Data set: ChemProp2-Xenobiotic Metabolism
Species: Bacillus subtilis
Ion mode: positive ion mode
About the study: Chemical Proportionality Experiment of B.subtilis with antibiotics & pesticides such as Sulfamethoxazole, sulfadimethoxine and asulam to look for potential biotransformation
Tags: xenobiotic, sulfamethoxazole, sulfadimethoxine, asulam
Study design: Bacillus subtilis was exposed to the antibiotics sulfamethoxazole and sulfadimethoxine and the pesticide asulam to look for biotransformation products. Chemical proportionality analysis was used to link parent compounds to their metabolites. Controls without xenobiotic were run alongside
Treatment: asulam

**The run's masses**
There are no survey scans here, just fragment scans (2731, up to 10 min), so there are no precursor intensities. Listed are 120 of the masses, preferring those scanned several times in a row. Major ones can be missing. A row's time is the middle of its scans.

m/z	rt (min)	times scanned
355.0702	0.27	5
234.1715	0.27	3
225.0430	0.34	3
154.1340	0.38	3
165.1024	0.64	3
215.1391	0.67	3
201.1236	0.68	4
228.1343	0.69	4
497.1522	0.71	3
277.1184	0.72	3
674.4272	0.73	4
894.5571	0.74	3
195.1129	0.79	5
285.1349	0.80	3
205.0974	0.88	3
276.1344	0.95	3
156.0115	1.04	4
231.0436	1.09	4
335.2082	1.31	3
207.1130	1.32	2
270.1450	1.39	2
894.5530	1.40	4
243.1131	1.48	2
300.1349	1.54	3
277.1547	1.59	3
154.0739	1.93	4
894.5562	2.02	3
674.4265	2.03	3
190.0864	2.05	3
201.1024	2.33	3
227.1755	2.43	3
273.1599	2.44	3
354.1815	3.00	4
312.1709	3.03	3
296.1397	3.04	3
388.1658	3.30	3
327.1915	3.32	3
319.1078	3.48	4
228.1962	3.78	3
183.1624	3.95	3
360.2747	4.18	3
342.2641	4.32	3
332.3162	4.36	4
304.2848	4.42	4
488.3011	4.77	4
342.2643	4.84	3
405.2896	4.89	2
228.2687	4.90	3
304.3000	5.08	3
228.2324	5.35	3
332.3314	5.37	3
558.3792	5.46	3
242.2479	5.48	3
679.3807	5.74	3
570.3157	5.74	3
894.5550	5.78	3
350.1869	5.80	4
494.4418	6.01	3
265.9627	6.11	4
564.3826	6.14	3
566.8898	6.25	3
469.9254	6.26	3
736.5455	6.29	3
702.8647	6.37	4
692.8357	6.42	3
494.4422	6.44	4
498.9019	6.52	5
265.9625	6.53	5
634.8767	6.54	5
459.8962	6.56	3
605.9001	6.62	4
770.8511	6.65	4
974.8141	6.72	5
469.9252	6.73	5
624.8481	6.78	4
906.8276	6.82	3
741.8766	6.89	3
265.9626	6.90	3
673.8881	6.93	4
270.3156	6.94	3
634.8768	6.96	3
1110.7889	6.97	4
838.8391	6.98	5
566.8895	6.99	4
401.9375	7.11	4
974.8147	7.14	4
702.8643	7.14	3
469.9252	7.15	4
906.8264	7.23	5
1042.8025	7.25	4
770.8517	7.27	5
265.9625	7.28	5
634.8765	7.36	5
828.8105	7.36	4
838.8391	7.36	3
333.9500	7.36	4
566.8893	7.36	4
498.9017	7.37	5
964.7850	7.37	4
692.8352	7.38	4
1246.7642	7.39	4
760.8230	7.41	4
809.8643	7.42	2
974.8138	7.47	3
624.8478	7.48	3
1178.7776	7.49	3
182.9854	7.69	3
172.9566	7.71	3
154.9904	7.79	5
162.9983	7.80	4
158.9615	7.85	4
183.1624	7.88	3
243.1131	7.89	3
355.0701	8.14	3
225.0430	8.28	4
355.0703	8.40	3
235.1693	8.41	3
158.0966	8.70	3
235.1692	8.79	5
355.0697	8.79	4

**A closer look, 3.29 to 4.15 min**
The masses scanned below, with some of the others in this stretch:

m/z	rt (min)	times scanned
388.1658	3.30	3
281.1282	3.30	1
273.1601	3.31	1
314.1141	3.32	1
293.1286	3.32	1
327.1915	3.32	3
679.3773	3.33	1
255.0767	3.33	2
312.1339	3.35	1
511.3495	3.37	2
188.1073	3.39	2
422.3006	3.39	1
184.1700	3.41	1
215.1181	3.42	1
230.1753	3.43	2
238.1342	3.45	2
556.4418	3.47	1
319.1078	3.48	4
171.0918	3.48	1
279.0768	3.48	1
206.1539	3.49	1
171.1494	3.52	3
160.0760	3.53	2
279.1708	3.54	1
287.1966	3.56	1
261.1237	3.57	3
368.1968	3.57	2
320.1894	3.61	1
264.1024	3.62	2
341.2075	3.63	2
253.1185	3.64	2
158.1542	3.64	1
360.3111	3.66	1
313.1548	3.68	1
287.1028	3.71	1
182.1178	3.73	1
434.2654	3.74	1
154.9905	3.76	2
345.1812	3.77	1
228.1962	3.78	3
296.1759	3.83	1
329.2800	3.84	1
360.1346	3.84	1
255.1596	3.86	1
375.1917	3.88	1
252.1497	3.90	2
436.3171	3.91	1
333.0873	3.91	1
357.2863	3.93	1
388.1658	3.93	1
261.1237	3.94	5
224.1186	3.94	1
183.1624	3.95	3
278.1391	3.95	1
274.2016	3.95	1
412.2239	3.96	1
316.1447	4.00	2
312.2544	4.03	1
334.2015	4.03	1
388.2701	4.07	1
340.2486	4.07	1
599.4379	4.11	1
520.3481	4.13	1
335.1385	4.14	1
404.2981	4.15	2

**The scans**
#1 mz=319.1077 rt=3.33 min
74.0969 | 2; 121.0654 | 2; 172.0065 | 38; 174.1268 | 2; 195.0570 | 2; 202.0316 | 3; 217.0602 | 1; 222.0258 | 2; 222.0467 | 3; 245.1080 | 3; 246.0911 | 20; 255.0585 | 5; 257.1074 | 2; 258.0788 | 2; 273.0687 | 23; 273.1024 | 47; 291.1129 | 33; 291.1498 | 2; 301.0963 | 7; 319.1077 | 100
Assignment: Likely formula C19H14N2O3 ([M+H]+, ion C19H15N2O3+). Confidence 0.98.
Assigned peaks:
  245.1080: C17H13N2+ loss of C2H2O3
  246.0911: C17H12NO+ loss of C2H3NO2
  257.1074: C18H13N2+ loss of CH2O3
  273.1024: C18H13N2O+ loss of CH2O2
  291.1129: C18H15N2O2+ loss of CO
  319.1077: C19H15N2O3+ precursor
Structure candidates for C19H14N2O3 [M+H]+, most likely first:
  COc1ccccc1-c1nc(C(=O)O)cc2c1[nH]c1ccccc12 30%
  something else 70%

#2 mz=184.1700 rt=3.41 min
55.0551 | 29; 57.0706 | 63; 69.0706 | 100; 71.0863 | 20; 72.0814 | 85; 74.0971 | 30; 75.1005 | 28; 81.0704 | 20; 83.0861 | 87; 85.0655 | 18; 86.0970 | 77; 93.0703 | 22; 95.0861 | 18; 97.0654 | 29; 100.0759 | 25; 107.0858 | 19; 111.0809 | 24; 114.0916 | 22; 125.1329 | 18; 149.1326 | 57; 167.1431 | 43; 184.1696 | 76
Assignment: Composition C11H22NO+; not identified further. Confidence 0.99.
Assigned peaks:
  55.0551: C4H7+ loss of C7H15NO
  57.0706: C4H9+ loss of C7H13NO
  69.0706: C5H9+ loss of C6H13NO
  71.0863: C5H11+ loss of C6H11NO
  72.0814: C4H10N+ loss of C7H12O
  74.0971: C4H12N+ loss of C7H10O
  81.0704: C6H9+ loss of C5H13NO
  83.0861: C6H11+ loss of C5H11NO
  85.0655: C5H9O+ loss of C6H13N
  86.0970: C5H12N+ loss of C6H10O
  93.0703: C7H9+
  95.0861: C7H11+ loss of C4H11NO
  97.0654: C6H9O+ loss of C5H13N
  100.0759: C5H10NO+ loss of C6H12
  107.0858: C8H11+
  111.0809: C7H11O+ loss of C4H11N
  114.0916: C6H12NO+ loss of C5H10
  125.1329: C9H17+ loss of C2H5NO
  149.1326: C11H17+ loss of H2O + NH3
  167.1431: C11H19O+ loss of NH3
  184.1696: C11H22NO+ precursor
Structure candidates for C11H23NO2 [M+H-H2O]+, most likely first:
  3-hydroxyundecanamide, CCCCCCCCC(O)CC(N)=O 23%
  something else 77%

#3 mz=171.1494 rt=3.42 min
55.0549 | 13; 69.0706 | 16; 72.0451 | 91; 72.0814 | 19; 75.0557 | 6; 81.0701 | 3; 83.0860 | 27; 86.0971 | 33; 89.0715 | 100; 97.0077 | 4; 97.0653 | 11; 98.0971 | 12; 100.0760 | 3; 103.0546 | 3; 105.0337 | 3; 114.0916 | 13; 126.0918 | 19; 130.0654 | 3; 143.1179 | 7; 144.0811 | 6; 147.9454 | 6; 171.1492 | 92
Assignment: Likely formula C9H18N2O ([M+H]+, ion C9H19N2O+). Confidence 0.93.
Assigned peaks:
  55.0549: C4H7+ loss of C5H12N2O
  69.0706: C5H9+ loss of C4H10N2O
  72.0451: C3H6NO+ loss of C6H13N
  72.0814: C4H10N+ loss of C5H9NO
  75.0557: C2H7N2O+ loss of C7H12
  83.0860: C6H11+ loss of C3H8N2O
  86.0971: C5H12N+ loss of C4H7NO
  89.0715: C3H9N2O+ loss of C6H10
  97.0653: C6H9O+ loss of C3H10N2
  98.0971: C6H12N+ loss of C3H7NO
  114.0916: C6H12NO+ loss of C3H7N
  126.0918: C7H12NO+ loss of C2H7N
  143.1179: C7H15N2O+ loss of C2H4
  171.1492: C9H19N2O+ precursor
Structure candidates for C9H18N2O [M+H]+, most likely first:
  3-Cyclohexyl-1,1-dimethylurea, CN(C)C(=O)NC1CCCCC1 23%
  something else 77%

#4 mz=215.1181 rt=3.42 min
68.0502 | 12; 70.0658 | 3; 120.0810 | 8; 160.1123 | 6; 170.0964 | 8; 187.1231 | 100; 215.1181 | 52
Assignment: Composition C13H15N2O+; not identified further. Confidence 0.99.
Assigned peaks:
  68.0502: C4H6N+ loss of C9H9NO
  120.0810: C8H10N+ loss of C5H5NO
  160.1123: C11H14N+ loss of C2HNO
  170.0964: C12H12N+ loss of CH3NO
  187.1231: C12H15N2+ loss of CO
  215.1181: C13H15N2O+ precursor

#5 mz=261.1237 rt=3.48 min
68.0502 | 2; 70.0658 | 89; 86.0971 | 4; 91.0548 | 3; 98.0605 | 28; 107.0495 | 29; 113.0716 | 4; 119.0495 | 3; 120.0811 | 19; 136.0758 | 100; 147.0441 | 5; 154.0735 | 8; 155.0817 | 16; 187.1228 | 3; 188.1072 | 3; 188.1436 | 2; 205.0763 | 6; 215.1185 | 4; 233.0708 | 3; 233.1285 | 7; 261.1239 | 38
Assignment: [M+H]+, C14H16N2O3, O=C1C(Cc2ccc(O)cc2)N=C(O)C2CCCN12, cyclo(tyrosyl-prolyl) [level 2].
Assigned peaks:
  70.0658: C4H8N+ pyrrolinium (proline/pyrrolidine immonium)
  98.0605: C5H8NO+ loss of C9H9NO2
  107.0495: C7H7O+ hydroxybenzyl
  113.0716: C5H9N2O+ loss of C9H8O2
  119.0495: C8H7O+ loss of C6H10N2O2
  136.0758: C8H10NO+ tyrosine immonium
  147.0441: C9H7O2+ loss of C5H10N2O
  155.0817: C7H11N2O2+ from *C1N=C(O)C2CCCN2C1=O
  188.1072: C12H14NO+ loss of C2H3NO2
  233.1285: C13H17N2O2+ loss of CO
  261.1239: C14H17N2O3+ precursor

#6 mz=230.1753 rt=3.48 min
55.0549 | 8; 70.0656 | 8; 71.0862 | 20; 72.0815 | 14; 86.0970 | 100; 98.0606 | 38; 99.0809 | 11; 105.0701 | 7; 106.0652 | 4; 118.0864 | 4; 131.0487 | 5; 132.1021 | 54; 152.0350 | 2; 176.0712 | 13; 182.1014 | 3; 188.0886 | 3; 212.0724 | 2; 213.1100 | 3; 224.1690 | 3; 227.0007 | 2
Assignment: Likely formula C12H23NO3 ([M+H]+, ion C12H24NO3+). Confidence 0.99.
Assigned peaks:
  55.0549: C4H7+ loss of C8H17NO3
  70.0656: C4H8N+ loss of C8H16O3
  71.0862: C5H11+ loss of C7H13NO3
  72.0815: C4H10N+ loss of C8H14O3
  86.0970: C5H12N+ loss of C7H12O3
  98.0606: C5H8NO+ loss of C7H16O2
  99.0809: C6H11O+ loss of C6H13NO2
  105.0701: C8H9+
  106.0652: C7H8N+
  118.0864: C5H12NO2+ loss of C7H12O
  132.1021: C6H14NO2+ loss of C6H10O

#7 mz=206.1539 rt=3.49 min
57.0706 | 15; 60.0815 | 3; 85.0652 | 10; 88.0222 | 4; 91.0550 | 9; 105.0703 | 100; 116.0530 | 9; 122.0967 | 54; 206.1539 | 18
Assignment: Likely formula C13H19NO ([M+H]+, ion C13H20NO+). Confidence 0.98. Likely class: Fatty Acyls.
Assigned peaks:
  57.0706: C4H9+ loss of C9H11NO
  85.0652: C5H9O+ loss of C8H11N
  91.0550: C7H7+ loss of C6H13NO
  105.0703: C8H9+ loss of C5H11NO
  122.0967: C8H12N+ loss of C5H8O
  206.1539: C13H20NO+ precursor
Structure candidates for C13H19NO [M+H]+, most likely first:
  N-(2-phenylethyl)pentanamide, CCCCC(=O)NCCc1ccccc1 19%
  3-methyl-n-(2-phenylethyl)butanamide, CC(C)CC(=O)NCCc1ccccc1 19%
  2-Methylbutyric acid 2-phenylethylamide, CCC(C)C(=O)NCCc1ccccc1 3%
  something else 59%

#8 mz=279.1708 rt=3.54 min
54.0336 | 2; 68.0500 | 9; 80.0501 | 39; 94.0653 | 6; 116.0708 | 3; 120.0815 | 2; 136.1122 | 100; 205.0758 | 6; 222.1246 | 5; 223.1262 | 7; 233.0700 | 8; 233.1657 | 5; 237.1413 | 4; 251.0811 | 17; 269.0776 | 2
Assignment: Likely formula C15H22N2O3 ([M+H]+, ion C15H23N2O3+). Confidence 0.96.
Assigned peaks:
  68.0500: C4H6N+
  80.0501: C5H6N+ loss of C10H17NO3
  94.0653: C6H8N+ loss of C9H15NO3
  136.1122: C9H14N+ loss of C6H9NO3
  233.1657: C14H21N2O+ loss of CH2O2
Structure candidates for C15H22N2O3 [M+H]+, most likely first:
  CC(C)CC(C(=O)N1CCCC1C(=O)O)n1cccc1 (in silico) 11%
  something else 89%

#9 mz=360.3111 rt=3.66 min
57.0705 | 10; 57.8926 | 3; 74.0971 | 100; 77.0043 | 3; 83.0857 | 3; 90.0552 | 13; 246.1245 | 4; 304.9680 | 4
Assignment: Ion formula probably C20H42NO4+. Confidence 0.78.
Assigned peaks:
  57.0705: C4H9+
  74.0971: C4H12N+
  90.0552: C3H8NO2+

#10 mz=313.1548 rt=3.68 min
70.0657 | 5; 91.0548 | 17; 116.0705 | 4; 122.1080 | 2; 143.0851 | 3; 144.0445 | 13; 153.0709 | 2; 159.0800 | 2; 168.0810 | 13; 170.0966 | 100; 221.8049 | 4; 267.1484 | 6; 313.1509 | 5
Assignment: Likely formula C18H20N2O3 ([M+H]+, ion C18H21N2O3+). Confidence 0.97. Likely class: Carboxylic acids and derivatives.
Assigned peaks:
  70.0657: C4H8N+
  91.0548: C7H7+
  116.0705: C5H10NO2+ loss of C13H11NO
  144.0445: C9H6NO+ loss of C9H15NO2
  168.0810: C12H10N+ loss of C6H11NO3
  170.0966: C12H12N+ loss of C6H9NO3

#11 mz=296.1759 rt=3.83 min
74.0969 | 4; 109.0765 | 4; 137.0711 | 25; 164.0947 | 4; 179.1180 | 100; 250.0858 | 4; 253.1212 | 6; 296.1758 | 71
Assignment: Likely formula C18H21N3O ([M+H]+, ion C18H22N3O+). Confidence 0.93.
Assigned peaks:
  137.0711: C7H9N2O+ loss of C11H13N
  179.1180: C10H15N2O+ loss of C8H7N
  296.1758: C18H22N3O+ precursor
Structure candidates for C18H21N3O [M+H]+, most likely first:
  COc1nc(CC(C)C)cnc1Cc1c[nH]c2ccccc12 20%
  Cc1nc(CC(C)C)c(=O)[nH]c1Cc1c[nH]c2ccccc12 (in silico) 7%
  CC(C)C(C)c1ncc(Cc2c[nH]c3ccccc23)[nH]c1=O (in silico) 5%
  something else 68%

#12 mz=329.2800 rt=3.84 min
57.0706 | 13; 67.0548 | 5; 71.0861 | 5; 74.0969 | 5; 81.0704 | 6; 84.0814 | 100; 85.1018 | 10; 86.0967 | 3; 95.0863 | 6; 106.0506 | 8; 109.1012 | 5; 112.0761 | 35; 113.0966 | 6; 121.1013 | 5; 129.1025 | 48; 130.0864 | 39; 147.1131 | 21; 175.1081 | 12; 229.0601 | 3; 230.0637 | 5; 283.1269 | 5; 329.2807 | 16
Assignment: Likely formula C18H36N2O3 ([M+H]+, ion C18H37N2O3+). Confidence 0.83.
Assigned peaks:
  57.0706: C4H9+
  67.0548: C5H7+
  71.0861: C5H11+
  74.0969: C4H12N+
  81.0704: C6H9+
  84.0814: C5H10N+
  85.1018: C6H13+
  95.0863: C7H11+
  106.0506: C3H8NO3+
  109.1012: C8H13+
  112.0761: C6H10NO+
  113.0966: C7H13O+
  121.1013: C9H13+
  129.1025: C6H13N2O+
  130.0864: C6H12NO2+ loss of C12H25NO
  147.1131: C6H15N2O2+ loss of C12H22O
  175.1081: C7H15N2O3+ loss of C11H22
  329.2807: C18H37N2O3+ precursor
Structure candidates for C18H36N2O3 [M+H]+, most likely first:
  Lys-C12:0, CCCCCCCCCCCC(=O)NC(CCCCN)C(=O)O 28%
  Lauroyl Lysine, CCCCCCCCCCCC(=O)NCCCCC(N)C(=O)O 5%
  something else 67%

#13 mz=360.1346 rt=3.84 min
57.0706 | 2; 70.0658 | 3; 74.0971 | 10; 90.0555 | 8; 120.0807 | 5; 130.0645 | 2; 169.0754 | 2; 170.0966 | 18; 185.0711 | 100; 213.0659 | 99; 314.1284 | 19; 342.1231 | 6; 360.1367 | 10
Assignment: Likely formula C21H17N3O3 ([M+H]+, ion C21H18N3O3+). Confidence 1.00.
Assigned peaks:
  90.0555: C3H8NO2+
  120.0807: C8H10N+
  170.0966: C12H12N+ loss of C9H6N2O3
  185.0711: C11H9N2O+ loss of C10H9NO2
  213.0659: C12H9N2O2+ loss of C9H9NO
  360.1367: C21H18N3O3+ precursor
Structure candidates for C21H17N3O3 [M+H]+, most likely first:
  O=C(NC(Cc1ccccc1)C(=O)O)c1cc2c(cn1)[nH]c1ccccc12 48%
  O=C(NC(Cc1ccccc1)C(=O)O)c1nccc2c1[nH]c1ccccc12 27%
  something else 25%

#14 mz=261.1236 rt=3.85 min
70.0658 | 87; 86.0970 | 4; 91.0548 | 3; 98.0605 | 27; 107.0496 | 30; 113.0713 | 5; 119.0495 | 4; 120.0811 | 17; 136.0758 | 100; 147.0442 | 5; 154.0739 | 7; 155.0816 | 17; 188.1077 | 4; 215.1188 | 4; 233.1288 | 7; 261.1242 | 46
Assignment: C14H16N2O3, seen as [M+H]+. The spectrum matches cyclo(tyrosyl-prolyl), O=C1C(Cc2ccc(O)cc2)N=C(O)C2CCCN12 (MSI level 2).
Assigned peaks:
  70.0658: C4H8N+ pyrrolinium (proline/pyrrolidine immonium)
  98.0605: C5H8NO+ loss of C9H9NO2
  107.0496: C7H7O+ hydroxybenzyl
  113.0713: C5H9N2O+ loss of C9H8O2
  119.0495: C8H7O+ loss of C6H10N2O2
  136.0758: C8H10NO+ tyrosine immonium
  147.0442: C9H7O2+ loss of C5H10N2O
  155.0816: C7H11N2O2+ from *C1N=C(O)C2CCCN2C1=O
  188.1077: C12H14NO+ loss of C2H3NO2
  233.1288: C13H17N2O2+ loss of CO
  261.1242: C14H17N2O3+ precursor

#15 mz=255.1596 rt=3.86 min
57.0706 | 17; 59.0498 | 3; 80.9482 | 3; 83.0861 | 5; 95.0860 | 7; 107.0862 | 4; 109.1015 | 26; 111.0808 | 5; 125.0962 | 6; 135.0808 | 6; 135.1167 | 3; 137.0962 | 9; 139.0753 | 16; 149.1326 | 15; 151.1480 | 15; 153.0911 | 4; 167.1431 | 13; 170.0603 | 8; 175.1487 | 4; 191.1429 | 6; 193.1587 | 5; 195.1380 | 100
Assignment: Likely formula C14H22O4 ([M+H]+, ion C14H23O4+). Confidence 0.91.
Assigned peaks:
  57.0706: C4H9+ loss of C10H14O4
  83.0861: C6H11+ loss of C8H12O4
  95.0860: C7H11+ loss of C7H12O4
  107.0862: C8H11+ loss of C6H12O4
  109.1015: C8H13+ loss of C6H10O4
  111.0808: C7H11O+ loss of C7H12O3
  125.0962: C8H13O+ loss of C6H10O3
  135.0808: C9H11O+ loss of C5H12O3
  137.0962: C9H13O+ loss of C5H10O3
  139.0753: C8H11O2+ loss of C6H12O2
  149.1326: C11H17+ loss of C3H6O4
  151.1480: C11H19+ loss of C3H4O4
  167.1431: C11H19O+ loss of C3H4O3
  175.1487: C13H19+ loss of CH4O4
  191.1429: C13H19O+ loss of CH2O2 + H2O
  193.1587: C13H21O+ loss of CH2O3
  195.1380: C12H19O2+ loss of C2H4O2

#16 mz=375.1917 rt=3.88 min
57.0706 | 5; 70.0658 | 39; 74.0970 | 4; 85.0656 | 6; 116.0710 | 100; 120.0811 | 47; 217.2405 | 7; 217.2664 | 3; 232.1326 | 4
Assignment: Likely formula C20H26N2O5 ([M+H]+, ion C20H27N2O5+). Confidence 1.00.
Assigned peaks:
  57.0706: C4H9+
  70.0658: C4H8N+
  85.0656: C5H9O+
  116.0710: C5H10NO2+
  120.0811: C8H10N+
Structure candidates for C20H26N2O5 [M+H]+, most likely first:
  CC(C)CC(=O)C(=O)NC(Cc1ccccc1)C(=O)N1CCCC1C(=O)O (in silico) 11%
  CCC(C)C(=O)C(=O)NC(Cc1ccccc1)C(=O)N1CCCC1C(=O)O (in silico) 8%
  something else 81%

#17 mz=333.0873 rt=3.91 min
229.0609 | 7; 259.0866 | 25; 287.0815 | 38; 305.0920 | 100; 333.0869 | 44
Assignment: Likely formula C19H12N2O4 ([M+H]+, ion C19H13N2O4+). Confidence 1.00.
Assigned peaks:
  229.0609: C12H9N2O3+ loss of C7H4O
  259.0866: C17H11N2O+ loss of C2H2O3
  287.0815: C18H11N2O2+ loss of CH2O2
  305.0920: C18H13N2O3+ loss of CO
  333.0869: C19H13N2O4+ precursor
Structure candidates for C19H12N2O4 [M+H]+, most likely first:
  O=C(O)c1cc2c([nH]c3ccccc32)c(C(=O)c2ccc(O)cc2)n1 (in silico) 18%
  something else 82%

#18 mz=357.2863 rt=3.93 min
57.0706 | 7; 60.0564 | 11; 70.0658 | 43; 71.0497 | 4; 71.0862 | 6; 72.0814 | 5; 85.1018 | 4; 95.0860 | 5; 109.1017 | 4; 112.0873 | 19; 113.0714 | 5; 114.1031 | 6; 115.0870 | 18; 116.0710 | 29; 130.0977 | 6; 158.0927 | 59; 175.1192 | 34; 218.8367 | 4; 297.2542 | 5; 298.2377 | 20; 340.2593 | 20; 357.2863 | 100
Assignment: Putatively Arg-C12:0 (C18H36N4O3, [M+H]+): CCCCCCCCCCCC(=O)NC(CCCNC(=N)N)C(=O)O Branching and double-bond position are not determined by this spectrum.
Assigned peaks:
  57.0706: C4H9+
  70.0658: C4H8N+
  71.0497: C4H7O+
  71.0862: C5H11+
  72.0814: C4H10N+
  85.1018: C6H13+
  95.0860: C7H11+
  109.1017: C8H13+
  112.0873: C5H10N3+
  113.0714: C5H9N2O+
  114.1031: C5H12N3+
  115.0870: C5H11N2O+
  116.0710: C5H10NO2+
  130.0977: C5H12N3O+
  158.0927: C6H12N3O2+ loss of C12H25NO
  175.1192: C6H15N4O2+ loss of C12H22O
  297.2542: C17H33N2O2+ loss of CH4N2O
  298.2377: C17H32NO3+ loss of CH5N3
  340.2593: C18H34N3O3+ loss of NH3
  357.2863: C18H37N4O3+ precursor

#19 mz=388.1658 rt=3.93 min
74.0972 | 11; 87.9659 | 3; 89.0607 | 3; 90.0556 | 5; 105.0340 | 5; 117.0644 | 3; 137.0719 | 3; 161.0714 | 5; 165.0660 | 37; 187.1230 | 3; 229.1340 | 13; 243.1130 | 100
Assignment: Ion formula probably C23H22N3O3+. Confidence 0.52.
Assigned peaks:
  74.0972: C4H12N+
  90.0556: C3H8NO2+
  105.0340: C7H5O+
  161.0714: C9H9N2O+
  165.0660: C8H9N2O2+
  229.1340: C14H17N2O+ loss of C9H5NO2
  243.1130: C14H15N2O2+ loss of C9H7NO

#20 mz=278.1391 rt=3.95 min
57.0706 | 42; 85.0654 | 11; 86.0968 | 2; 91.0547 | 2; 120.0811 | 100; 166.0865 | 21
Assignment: Likely formula C15H19NO4 ([M+H]+, ion C15H20NO4+). Confidence 0.99.
Assigned peaks:
  57.0706: C4H9+
  85.0654: C5H9O+ loss of C10H11NO3
  120.0811: C8H10N+ loss of C7H10O4
  166.0865: C9H12NO2+ loss of C6H8O2
Structure candidates for C15H19NO4 [M+H]+, most likely first:
  CC(C)CC(=O)C(=O)NC(Cc1ccccc1)C(=O)O (in silico) 15%
  CCC(C)C(=O)C(=O)NC(Cc1ccccc1)C(=O)O (in silico) 3%
  something else 82%

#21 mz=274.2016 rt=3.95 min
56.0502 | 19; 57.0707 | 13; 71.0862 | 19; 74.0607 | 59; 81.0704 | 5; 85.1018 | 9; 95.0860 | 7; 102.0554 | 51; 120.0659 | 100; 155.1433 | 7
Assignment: Likely formula C14H27NO4 ([M+H]+, ion C14H28NO4+). Confidence 1.00. Likely class: Carboxylic acids and derivatives.
Assigned peaks:
  56.0502: C3H6N+
  57.0707: C4H9+
  71.0862: C5H11+
  74.0607: C3H8NO+
  81.0704: C6H9+ loss of C8H19NO4
  85.1018: C6H13+ loss of C8H15NO4
  95.0860: C7H11+ loss of C7H17NO4
  102.0554: C4H8NO2+ loss of C10H20O2
  120.0659: C4H10NO3+ loss of C10H18O
  155.1433: C10H19O+ loss of C4H9NO3
Structure candidates for C14H27NO4 [M+H]+, most likely first:
  Thr-C10:0, CCCCCCCCCC(=O)NC(C(=O)O)C(C)O (in silico) 11%
  something else 89%

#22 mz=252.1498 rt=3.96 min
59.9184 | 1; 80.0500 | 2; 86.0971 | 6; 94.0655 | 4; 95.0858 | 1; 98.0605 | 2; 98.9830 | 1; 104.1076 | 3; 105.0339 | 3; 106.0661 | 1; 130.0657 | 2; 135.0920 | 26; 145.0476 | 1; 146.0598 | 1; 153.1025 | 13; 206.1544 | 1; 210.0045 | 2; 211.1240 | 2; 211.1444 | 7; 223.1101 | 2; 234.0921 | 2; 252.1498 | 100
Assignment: Composition C16H18N3+; not identified further. Confidence 0.98.
Assigned peaks:
  80.0500: C5H6N+ loss of C11H12N2
  86.0971: C5H12N+ loss of C11H6N2
  94.0655: C6H8N+ loss of C10H10N2
  106.0661: C7H8N+ loss of C9H10N2
  130.0657: C9H8N+ loss of C7H10N2
  135.0920: C8H11N2+ loss of C8H7N
  211.1240: C14H15N2+ loss of C2H3N
  252.1498: C16H18N3+ precursor

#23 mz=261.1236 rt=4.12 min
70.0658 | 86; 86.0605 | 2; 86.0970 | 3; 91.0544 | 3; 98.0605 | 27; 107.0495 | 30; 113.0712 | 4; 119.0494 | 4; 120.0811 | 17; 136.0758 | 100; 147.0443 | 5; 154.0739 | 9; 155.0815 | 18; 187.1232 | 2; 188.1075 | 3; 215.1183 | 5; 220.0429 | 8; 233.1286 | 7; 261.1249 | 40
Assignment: C14H16N2O3, seen as [M+H]+. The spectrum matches cyclo(tyrosyl-prolyl), O=C1C(Cc2ccc(O)cc2)N=C(O)C2CCCN12 (MSI level 2).
Assigned peaks:
  70.0658: C4H8N+ pyrrolinium (proline/pyrrolidine immonium)
  98.0605: C5H8NO+ loss of C9H9NO2
  107.0495: C7H7O+ hydroxybenzyl
  113.0712: C5H9N2O+ loss of C9H8O2
  119.0494: C8H7O+ loss of C6H10N2O2
  136.0758: C8H10NO+ tyrosine immonium
  147.0443: C9H7O2+ loss of C5H10N2O
  155.0815: C7H11N2O2+ from *C1N=C(O)C2CCCN2C1=O
  188.1075: C12H14NO+ loss of C2H3NO2
  233.1286: C13H17N2O2+ loss of CO
  261.1249: C14H17N2O3+ precursor

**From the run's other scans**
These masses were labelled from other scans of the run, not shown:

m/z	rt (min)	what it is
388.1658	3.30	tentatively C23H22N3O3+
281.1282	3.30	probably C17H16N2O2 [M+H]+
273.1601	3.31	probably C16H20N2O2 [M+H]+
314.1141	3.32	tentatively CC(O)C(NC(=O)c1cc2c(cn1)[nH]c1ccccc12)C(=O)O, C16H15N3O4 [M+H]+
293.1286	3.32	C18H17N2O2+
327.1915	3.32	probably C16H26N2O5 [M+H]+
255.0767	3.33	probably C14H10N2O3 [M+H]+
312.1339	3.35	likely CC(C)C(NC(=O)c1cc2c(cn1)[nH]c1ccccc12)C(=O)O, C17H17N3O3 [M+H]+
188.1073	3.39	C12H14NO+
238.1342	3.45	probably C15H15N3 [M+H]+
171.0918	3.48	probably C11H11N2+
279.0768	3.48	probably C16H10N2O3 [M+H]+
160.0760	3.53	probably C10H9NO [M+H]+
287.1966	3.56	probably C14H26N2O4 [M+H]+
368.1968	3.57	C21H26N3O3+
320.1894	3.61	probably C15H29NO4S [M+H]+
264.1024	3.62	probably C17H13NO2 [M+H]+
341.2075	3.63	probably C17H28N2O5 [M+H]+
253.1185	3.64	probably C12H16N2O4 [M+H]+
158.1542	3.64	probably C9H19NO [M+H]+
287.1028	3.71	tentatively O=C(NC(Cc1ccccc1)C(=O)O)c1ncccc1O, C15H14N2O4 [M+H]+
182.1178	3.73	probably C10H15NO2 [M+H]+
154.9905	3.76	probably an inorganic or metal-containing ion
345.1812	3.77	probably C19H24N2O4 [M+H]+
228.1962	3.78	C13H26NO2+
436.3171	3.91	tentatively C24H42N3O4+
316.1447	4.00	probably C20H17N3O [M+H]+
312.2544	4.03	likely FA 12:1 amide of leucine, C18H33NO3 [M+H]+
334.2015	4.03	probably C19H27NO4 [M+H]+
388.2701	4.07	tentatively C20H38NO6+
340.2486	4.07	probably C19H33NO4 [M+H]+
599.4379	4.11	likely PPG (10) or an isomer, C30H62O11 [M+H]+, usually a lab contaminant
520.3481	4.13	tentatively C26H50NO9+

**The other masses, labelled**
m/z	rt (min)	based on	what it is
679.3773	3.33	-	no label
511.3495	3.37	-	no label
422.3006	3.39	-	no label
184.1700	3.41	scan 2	C11H22NO+
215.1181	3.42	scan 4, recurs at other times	C13H15N2O+ (perhaps background, or a peak's tail)
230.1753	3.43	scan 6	probably C12H23NO3 [M+H]+
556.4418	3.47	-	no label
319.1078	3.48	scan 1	probably C19H14N2O3 [M+H]+
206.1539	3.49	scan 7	probably C13H19NO [M+H]+
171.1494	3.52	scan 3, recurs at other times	probably C9H18N2O [M+H]+ (perhaps background, or a peak's tail)
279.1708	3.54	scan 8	probably C15H22N2O3 [M+H]+
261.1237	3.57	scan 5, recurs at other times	putatively cyclo(tyrosyl-prolyl), C14H16N2O3 [M+H]+ (perhaps background, or a peak's tail)
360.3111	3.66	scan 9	tentatively C20H42NO4+
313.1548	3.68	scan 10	probably C18H20N2O3 [M+H]+
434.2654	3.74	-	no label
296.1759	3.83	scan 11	probably C18H21N3O [M+H]+
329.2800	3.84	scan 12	probably C18H36N2O3 [M+H]+
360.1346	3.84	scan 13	probably C21H17N3O3 [M+H]+
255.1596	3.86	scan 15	probably C14H22O4 [M+H]+
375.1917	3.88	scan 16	probably C20H26N2O5 [M+H]+
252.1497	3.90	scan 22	C16H18N3+
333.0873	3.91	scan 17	probably C19H12N2O4 [M+H]+
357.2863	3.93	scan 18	putatively Arg-C12:0 or an isomer, C18H36N4O3 [M+H]+
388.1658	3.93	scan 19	tentatively C23H22N3O3+
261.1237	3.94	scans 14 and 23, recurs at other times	putatively cyclo(tyrosyl-prolyl), C14H16N2O3 [M+H]+ (perhaps background, or a peak's tail)
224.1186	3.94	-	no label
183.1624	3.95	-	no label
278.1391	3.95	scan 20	probably C15H19NO4 [M+H]+
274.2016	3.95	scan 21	probably C14H27NO4 [M+H]+
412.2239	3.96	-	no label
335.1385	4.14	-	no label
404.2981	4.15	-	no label